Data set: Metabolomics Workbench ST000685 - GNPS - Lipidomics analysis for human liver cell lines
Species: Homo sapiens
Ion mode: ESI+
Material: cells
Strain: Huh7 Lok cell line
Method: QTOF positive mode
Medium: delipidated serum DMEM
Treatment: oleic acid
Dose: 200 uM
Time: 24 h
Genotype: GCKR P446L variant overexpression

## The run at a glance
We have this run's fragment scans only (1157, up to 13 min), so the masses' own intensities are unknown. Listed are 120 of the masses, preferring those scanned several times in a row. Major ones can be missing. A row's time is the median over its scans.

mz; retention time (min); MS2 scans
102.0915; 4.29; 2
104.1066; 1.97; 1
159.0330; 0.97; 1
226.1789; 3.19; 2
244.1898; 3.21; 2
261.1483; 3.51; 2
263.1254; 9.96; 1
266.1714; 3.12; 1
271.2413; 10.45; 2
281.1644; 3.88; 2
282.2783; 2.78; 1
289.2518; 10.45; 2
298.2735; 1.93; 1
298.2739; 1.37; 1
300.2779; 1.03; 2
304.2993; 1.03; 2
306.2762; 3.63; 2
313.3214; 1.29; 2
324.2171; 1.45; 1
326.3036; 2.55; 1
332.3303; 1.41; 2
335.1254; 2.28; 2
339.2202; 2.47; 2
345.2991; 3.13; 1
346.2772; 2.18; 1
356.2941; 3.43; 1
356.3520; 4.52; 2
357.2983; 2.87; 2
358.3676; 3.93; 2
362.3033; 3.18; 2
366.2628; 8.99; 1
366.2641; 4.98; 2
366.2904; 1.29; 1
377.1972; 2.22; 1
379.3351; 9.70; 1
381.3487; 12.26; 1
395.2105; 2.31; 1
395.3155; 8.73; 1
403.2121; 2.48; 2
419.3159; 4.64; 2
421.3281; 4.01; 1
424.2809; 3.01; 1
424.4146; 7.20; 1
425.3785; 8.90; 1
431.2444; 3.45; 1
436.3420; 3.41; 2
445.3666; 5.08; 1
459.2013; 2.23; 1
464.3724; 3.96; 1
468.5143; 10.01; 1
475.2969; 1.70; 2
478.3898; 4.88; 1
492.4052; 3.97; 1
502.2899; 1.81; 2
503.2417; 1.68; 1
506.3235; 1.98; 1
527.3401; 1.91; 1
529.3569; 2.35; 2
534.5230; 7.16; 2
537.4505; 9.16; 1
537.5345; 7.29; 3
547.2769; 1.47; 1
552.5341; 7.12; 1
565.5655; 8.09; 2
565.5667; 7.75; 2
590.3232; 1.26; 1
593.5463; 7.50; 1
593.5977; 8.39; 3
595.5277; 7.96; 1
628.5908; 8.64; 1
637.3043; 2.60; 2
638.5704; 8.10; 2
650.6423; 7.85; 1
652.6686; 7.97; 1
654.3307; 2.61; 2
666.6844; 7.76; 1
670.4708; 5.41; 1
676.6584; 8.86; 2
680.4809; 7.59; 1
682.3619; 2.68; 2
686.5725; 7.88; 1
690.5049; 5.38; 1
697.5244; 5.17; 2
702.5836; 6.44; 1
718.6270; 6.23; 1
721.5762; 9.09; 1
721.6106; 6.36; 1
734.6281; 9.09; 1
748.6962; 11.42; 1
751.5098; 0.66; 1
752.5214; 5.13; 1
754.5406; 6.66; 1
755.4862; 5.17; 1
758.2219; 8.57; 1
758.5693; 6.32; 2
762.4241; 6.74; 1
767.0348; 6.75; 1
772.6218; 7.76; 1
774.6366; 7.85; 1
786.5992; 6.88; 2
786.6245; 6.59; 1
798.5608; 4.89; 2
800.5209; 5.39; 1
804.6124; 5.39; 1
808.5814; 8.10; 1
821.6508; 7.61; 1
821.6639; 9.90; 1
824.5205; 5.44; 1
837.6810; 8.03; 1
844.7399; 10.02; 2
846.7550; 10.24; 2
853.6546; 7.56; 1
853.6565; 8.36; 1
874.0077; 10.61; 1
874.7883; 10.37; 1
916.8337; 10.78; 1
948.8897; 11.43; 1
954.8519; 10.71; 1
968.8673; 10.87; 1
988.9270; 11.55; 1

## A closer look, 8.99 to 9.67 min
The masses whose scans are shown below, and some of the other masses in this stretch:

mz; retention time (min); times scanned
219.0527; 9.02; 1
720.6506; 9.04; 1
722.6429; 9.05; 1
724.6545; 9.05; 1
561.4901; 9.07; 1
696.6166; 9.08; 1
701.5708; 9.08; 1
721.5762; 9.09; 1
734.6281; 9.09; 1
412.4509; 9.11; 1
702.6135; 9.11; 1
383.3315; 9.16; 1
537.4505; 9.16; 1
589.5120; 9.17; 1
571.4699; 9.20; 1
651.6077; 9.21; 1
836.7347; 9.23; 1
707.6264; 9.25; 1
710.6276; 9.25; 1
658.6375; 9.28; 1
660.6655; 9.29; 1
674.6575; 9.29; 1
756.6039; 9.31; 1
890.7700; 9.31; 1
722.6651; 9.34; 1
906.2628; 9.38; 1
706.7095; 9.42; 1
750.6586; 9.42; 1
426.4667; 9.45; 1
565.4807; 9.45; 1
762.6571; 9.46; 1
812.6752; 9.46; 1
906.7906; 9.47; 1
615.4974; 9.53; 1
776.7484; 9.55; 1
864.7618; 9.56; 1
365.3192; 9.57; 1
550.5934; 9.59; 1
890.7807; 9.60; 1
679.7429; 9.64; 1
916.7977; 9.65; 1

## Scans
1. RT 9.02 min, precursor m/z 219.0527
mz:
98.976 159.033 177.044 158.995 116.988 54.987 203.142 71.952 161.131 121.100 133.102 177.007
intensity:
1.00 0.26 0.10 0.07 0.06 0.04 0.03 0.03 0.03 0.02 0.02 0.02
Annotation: Likely metal adduct ion.

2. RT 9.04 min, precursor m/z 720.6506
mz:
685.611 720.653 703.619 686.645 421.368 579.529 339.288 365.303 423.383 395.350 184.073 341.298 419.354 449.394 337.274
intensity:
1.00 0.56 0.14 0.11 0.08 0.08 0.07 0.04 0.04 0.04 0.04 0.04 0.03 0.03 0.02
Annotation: Tentative composition C45H86NO5+.
Peak assignments: 720.653 C45H86NO5+ precursor | 703.619 C45H83O5+ | 685.611 C45H81O4+ | 579.529 C37H71O4+ | 423.383 C27H51O3+ | 421.368 C27H49O3+ | 365.303 C23H41O3+ | 339.288 C21H39O3+

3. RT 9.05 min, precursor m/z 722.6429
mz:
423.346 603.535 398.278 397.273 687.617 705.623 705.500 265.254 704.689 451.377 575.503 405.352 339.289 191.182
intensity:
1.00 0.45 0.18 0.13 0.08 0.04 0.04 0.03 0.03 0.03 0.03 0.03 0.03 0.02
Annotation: Tentative formulas, best first: C48H84NO3+, score 0.51.

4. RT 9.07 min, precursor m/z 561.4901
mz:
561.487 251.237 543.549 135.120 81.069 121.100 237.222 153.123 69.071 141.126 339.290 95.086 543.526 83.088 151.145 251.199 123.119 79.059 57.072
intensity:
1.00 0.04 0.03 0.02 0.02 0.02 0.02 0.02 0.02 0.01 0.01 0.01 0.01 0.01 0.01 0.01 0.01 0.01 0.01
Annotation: Tentative composition C36H65O4+. A better scan would help confirm this.
Peak assignments: 561.487 C36H65O4+ precursor | 339.290 C21H39O3+ | 251.237 C17H31O+ | 251.199 C16H27O2+ | 237.222 C16H29O+ | 141.126 C9H17O+ | 121.100 C9H13+ | 95.086 C7H11+ | 81.069 C6H9+

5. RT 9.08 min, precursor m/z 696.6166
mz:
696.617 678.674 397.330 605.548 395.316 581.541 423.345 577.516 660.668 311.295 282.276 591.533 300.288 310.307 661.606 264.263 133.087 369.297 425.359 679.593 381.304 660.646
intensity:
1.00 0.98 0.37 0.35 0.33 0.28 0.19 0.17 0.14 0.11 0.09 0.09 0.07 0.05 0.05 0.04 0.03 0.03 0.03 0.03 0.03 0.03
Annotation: Tentative composition C42H82NO6+.
Peak assignments: 696.617 C42H82NO6+ precursor | 605.548 C39H73O4+ | 591.533 C38H71O4+ | 577.516 C37H69O4+ | 423.345 C26H47O4+ | 397.330 C24H45O4+ | 395.316 C24H43O4+ | 311.295 C20H39O2+ | 300.288 C18H38NO2+

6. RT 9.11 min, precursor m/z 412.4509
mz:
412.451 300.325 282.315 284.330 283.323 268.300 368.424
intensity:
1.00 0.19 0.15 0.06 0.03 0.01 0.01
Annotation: Ion C27H58NO+, likely [M]+ of C27H58NO; structure open. Likely class: Organonitrogen compounds.
Peak assignments: 412.451 C27H58NO+ precursor | 300.325 C19H42NO+ | 284.330 C19H42N+ | 282.315 C19H40N+

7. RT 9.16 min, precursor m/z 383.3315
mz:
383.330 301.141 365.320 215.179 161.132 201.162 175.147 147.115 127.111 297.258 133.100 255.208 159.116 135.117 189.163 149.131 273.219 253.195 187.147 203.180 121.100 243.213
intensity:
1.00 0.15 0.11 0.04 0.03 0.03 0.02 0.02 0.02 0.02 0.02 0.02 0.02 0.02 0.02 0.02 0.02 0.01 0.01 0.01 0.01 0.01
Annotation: The ion is C27H43O+. Likely class: Steroids and steroid derivatives.
Peak assignments: 383.330 C27H43O+ precursor | 365.320 C27H41+ | 297.258 C22H33+ | 273.219 C19H29O+ | 255.208 C19H27+ | 253.195 C19H25+ | 215.179 C16H23+ | 203.180 C15H23+ | 201.162 C15H21+ | 189.163 C14H21+ | 187.147 C14H19+ | 175.147 C13H19+ | 161.132 C12H17+ | 159.116 C12H15+ | 149.131 C11H17+ | 147.115 C11H15+ | 135.117 C10H15+ | 133.100 C10H13+ | 127.111 C8H15O+ | 121.100 C9H13+

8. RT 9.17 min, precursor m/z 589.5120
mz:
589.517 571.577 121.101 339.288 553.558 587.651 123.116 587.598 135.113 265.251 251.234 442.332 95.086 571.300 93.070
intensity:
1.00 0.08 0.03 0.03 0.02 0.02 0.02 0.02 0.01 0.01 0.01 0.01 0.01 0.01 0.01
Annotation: Fragments with one fitting formula: 123.116 C9H15+, 121.101 C9H13+, 95.086 C7H11+, 93.070 C7H9+.

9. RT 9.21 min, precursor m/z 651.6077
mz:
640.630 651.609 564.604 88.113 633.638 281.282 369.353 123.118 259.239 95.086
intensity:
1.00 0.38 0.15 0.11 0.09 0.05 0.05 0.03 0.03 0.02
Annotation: Tentative composition C45H79O2+. Much of the strong signal is not assigned to this ion.

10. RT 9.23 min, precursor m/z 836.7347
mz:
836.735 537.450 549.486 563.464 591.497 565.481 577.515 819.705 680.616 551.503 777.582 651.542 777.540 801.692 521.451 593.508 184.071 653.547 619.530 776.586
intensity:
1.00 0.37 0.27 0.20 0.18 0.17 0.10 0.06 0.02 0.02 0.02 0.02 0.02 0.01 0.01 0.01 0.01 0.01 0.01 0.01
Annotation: Ion C51H98NO7+, likely [M+NH4]+ of C51H94O7; structure open. Likely class: Glycerolipids.
Peak assignments: 836.735 C51H98NO7+ precursor | 819.705 C51H95O7+ | 680.616 C42H82NO5+ | 591.497 C37H67O5+ | 577.515 C37H69O4+ | 565.481 C35H65O5+ | 563.464 C35H63O5+ | 551.503 C35H67O4+ | 549.486 C35H65O4+ | 537.450 C33H61O5+

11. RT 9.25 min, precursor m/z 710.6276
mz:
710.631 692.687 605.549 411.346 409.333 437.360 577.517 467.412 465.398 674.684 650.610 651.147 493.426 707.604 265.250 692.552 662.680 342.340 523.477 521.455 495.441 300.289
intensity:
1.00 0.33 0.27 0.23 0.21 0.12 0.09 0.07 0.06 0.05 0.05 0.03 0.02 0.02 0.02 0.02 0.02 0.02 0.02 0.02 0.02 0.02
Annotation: [M+NH4]+ of TG 40:1, C43H80O6 (rule-based lipid annotation). Only the total of carbons and double bonds is known.
Peak assignments: 710.631 C43H84NO6+ precursor | 650.610 C41H80NO4+ | 605.549 C39H73O4+ | 577.517 C37H69O4+ | 521.455 C33H61O4+ | 495.441 C31H59O4+ | 493.426 C31H57O4+ | 467.412 C29H55O4+ | 437.360 C27H49O4+ | 411.346 C25H47O4+ | 409.333 C25H45O4+ | 300.289 C18H38NO2+ | 265.250 C18H33O+

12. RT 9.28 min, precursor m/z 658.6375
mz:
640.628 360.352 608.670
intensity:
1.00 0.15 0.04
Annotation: Likely inorganic or metal-containing ion.

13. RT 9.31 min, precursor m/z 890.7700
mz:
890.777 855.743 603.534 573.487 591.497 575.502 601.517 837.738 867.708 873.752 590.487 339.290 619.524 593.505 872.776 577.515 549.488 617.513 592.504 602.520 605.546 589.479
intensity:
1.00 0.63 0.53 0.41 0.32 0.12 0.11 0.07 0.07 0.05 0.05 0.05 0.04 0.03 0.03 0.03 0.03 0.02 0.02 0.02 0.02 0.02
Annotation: Tentative composition C55H104NO7+.
Peak assignments: 890.777 C55H104NO7+ precursor | 873.752 C55H101O7+ | 872.776 C55H102NO6+ | 855.743 C55H99O6+ | 619.524 C39H71O5+ | 603.534 C39H71O4+ | 601.517 C39H69O4+ | 591.497 C37H67O5+ | 577.515 C37H69O4+ | 575.502 C37H67O4+ | 573.487 C37H65O4+ | 549.488 C35H65O4+ | 339.290 C21H39O3+

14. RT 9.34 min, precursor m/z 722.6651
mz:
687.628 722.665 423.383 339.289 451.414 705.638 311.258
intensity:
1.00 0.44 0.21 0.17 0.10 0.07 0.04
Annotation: Level 3: DG 42:2 | C45H84O5 | [M+NH4]+.
Peak assignments: 722.665 C45H88NO5+ precursor | 705.638 C45H85O5+ | 687.628 C45H83O4+ | 451.414 C29H55O3+ | 423.383 C27H51O3+ | 339.289 C21H39O3+ | 311.258 C19H35O3+

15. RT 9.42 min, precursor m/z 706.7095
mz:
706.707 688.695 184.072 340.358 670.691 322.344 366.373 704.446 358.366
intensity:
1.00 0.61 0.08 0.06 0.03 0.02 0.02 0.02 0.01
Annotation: Best formula C46H91NO3 as [M+H]+; not identified further.
Peak assignments: 706.707 C46H92NO3+ precursor | 688.695 C46H90NO2+ | 340.358 C22H46NO+ | 322.344 C22H44N+

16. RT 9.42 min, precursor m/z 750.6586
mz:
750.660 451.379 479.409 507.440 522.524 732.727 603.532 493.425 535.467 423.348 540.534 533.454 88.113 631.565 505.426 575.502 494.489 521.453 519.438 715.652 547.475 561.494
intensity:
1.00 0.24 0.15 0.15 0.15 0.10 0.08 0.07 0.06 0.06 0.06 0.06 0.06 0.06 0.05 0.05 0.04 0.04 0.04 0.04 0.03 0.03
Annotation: The ion is C46H88NO6+. Likely class: Glycerolipids.
Peak assignments: 750.660 C46H88NO6+ precursor | 631.565 C41H75O4+ | 603.532 C39H71O4+ | 575.502 C37H67O4+ | 547.475 C35H63O4+ | 540.534 C34H70NO3+ | 535.467 C34H63O4+ | 533.454 C34H61O4+ | 522.524 C34H68NO2+ | 521.453 C33H61O4+ | 519.438 C33H59O4+ | 507.440 C32H59O4+ | 505.426 C32H57O4+ | 494.489 C32H64NO2+ | 493.425 C31H57O4+ | 479.409 C30H55O4+ | 451.379 C28H51O4+ | 423.348 C26H47O4+

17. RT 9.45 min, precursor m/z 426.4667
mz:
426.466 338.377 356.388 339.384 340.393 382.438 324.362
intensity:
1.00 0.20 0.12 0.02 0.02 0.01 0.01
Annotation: The ion is C28H60NO+. Likely class: Organonitrogen compounds.
Peak assignments: 426.466 C28H60NO+ precursor | 382.438 C26H56N+ | 356.388 C23H50NO+ | 340.393 C23H50N+ | 338.377 C23H48N+

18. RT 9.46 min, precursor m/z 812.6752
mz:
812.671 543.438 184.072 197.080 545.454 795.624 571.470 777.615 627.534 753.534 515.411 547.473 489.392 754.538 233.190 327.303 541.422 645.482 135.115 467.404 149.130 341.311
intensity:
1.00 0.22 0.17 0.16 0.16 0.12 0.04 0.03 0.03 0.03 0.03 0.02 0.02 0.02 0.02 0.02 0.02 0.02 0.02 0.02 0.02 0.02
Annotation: triacylglycerol; TG 48:6; C51H86O6; [M+NH4]+. Only the total of carbons and double bonds is known.
Peak assignments: 812.671 C51H90NO6+ precursor | 627.534 C41H71O4+ | 571.470 C37H63O4+ | 547.473 C35H63O4+ | 545.454 C35H61O4+ | 543.438 C35H59O4+ | 541.422 C35H57O4+ | 515.411 C33H55O4+ | 489.392 C31H53O4+ | 327.303 C24H39+ | 233.190 C16H25O+ | 197.080 C10H13O4+ | 135.115 C10H15+

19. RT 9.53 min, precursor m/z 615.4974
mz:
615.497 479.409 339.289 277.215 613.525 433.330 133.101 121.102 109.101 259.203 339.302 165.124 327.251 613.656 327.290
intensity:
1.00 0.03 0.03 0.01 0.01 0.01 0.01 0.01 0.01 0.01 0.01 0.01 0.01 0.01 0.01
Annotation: Tentative composition C39H67O5+.
Peak assignments: 615.497 C39H67O5+ precursor | 479.409 C30H55O4+ | 433.330 C27H45O4+ | 339.302 C25H39+ | 339.289 C21H39O3+ | 327.290 C20H39O3+ | 327.251 C19H35O4+ | 277.215 C18H29O2+ | 259.203 C18H27O+ | 133.101 C10H13+ | 121.102 C9H13+ | 109.101 C8H13+

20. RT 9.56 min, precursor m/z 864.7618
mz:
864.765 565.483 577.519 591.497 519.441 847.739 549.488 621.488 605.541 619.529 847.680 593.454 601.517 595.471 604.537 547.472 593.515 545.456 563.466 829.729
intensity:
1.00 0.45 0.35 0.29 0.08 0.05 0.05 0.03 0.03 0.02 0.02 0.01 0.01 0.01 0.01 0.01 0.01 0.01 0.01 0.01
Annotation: Ion C53H102NO7+, likely [M+NH4]+ of C53H98O7; structure open. Likely class: Glycerolipids.
Peak assignments: 864.765 C53H102NO7+ precursor | 847.739 C53H99O7+ | 619.529 C39H71O5+ | 591.497 C37H67O5+ | 577.519 C37H69O4+ | 565.483 C35H65O5+ | 549.488 C35H65O4+ | 519.441 C33H59O4+

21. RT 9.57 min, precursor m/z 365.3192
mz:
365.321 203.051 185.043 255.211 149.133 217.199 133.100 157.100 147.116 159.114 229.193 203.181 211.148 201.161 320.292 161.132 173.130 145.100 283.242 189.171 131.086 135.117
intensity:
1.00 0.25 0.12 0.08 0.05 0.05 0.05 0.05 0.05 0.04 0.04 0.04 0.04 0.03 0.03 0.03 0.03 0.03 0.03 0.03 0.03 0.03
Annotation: Fragments with one fitting formula: 149.133 C11H17+, 147.116 C11H15+, 135.117 C10H15+, 131.086 C10H11+.

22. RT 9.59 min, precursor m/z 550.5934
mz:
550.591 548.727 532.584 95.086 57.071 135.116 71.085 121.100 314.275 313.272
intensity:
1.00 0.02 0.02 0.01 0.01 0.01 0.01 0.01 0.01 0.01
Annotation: Tentative composition C37H76NO+.
Candidates for C37H75NO [M+H]+, with the chance of each: 19-nitrosoheptatriacontane, CCCCCCCCCCCCCCCCCCC(CCCCCCCCCCCCCCCCCC)N=O, p=0.14 | heptatriacontanamide, CCCCCCCCCCCCCCCCCCCCCCCCCCCCCCCCCCCCC(N)=O, p=0.06 | N-hentriacontan-16-yloxy-4-methylpentan-1-imine, CCCCCCCCCCCCCCCC(CCCCCCCCCCCCCCC)ON=CCCC(C)C, p=0.05 | something else, p=0.75
Peak assignments: 550.591 C37H76NO+ precursor | 532.584 C37H74N+ | 135.116 C10H15+ | 121.100 C9H13+ | 95.086 C7H11+ | 71.085 C5H11+

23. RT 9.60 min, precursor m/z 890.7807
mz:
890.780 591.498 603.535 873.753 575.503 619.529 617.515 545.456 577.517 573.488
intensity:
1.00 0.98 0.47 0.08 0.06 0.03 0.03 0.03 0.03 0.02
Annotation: Tentative composition C55H104NO7+.
Peak assignments: 890.780 C55H104NO7+ precursor | 873.753 C55H101O7+ | 603.535 C39H71O4+ | 591.498 C37H67O5+ | 575.503 C37H67O4+

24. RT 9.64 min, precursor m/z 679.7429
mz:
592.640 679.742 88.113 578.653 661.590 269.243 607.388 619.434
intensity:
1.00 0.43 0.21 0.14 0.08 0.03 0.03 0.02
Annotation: Fragments with one fitting formula: 88.113 C5H14N+. Tentative formulas, best first: C45H95N2O+, score 0.38.

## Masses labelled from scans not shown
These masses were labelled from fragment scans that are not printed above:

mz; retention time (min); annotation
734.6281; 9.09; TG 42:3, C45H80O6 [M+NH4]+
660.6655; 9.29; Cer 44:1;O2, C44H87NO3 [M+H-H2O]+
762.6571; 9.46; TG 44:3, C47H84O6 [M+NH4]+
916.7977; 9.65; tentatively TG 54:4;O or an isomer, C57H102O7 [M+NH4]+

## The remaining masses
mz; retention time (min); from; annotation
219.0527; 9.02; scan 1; probably a metal adduct ion
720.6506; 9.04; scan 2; tentatively C45H86NO5+
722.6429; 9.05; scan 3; unlabelled
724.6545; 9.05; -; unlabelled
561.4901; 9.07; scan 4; tentatively C36H65O4+
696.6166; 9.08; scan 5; tentatively C42H82NO6+
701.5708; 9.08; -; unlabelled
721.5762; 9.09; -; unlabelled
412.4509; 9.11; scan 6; probably C27H58NO [M]+
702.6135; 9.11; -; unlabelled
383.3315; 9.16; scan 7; C27H43O+
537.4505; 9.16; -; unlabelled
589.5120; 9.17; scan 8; unlabelled
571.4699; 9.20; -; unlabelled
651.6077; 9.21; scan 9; tentatively C45H79O2+ (the spectrum may be mixed)
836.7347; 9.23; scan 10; probably C51H94O7 [M+NH4]+
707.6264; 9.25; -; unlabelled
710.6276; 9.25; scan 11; TG 40:1, C43H80O6 [M+NH4]+
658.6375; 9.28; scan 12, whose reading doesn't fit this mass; unlabelled
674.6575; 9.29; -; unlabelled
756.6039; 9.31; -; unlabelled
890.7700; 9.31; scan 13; tentatively C55H104NO7+
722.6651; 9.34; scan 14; DG 42:2, C45H84O5 [M+NH4]+
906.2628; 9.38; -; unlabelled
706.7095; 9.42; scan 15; probably C46H91NO3 [M+H]+
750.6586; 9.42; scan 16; C46H88NO6+
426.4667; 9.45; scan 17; C28H60NO+
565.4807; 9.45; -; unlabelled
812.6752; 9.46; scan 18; TG 48:6, C51H86O6 [M+NH4]+
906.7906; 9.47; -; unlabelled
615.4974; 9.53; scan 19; tentatively C39H67O5+
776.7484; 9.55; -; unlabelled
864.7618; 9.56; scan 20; probably C53H98O7 [M+NH4]+
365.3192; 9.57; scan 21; unlabelled
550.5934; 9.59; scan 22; tentatively C37H76NO+
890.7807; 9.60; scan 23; tentatively C55H104NO7+
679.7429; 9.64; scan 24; unlabelled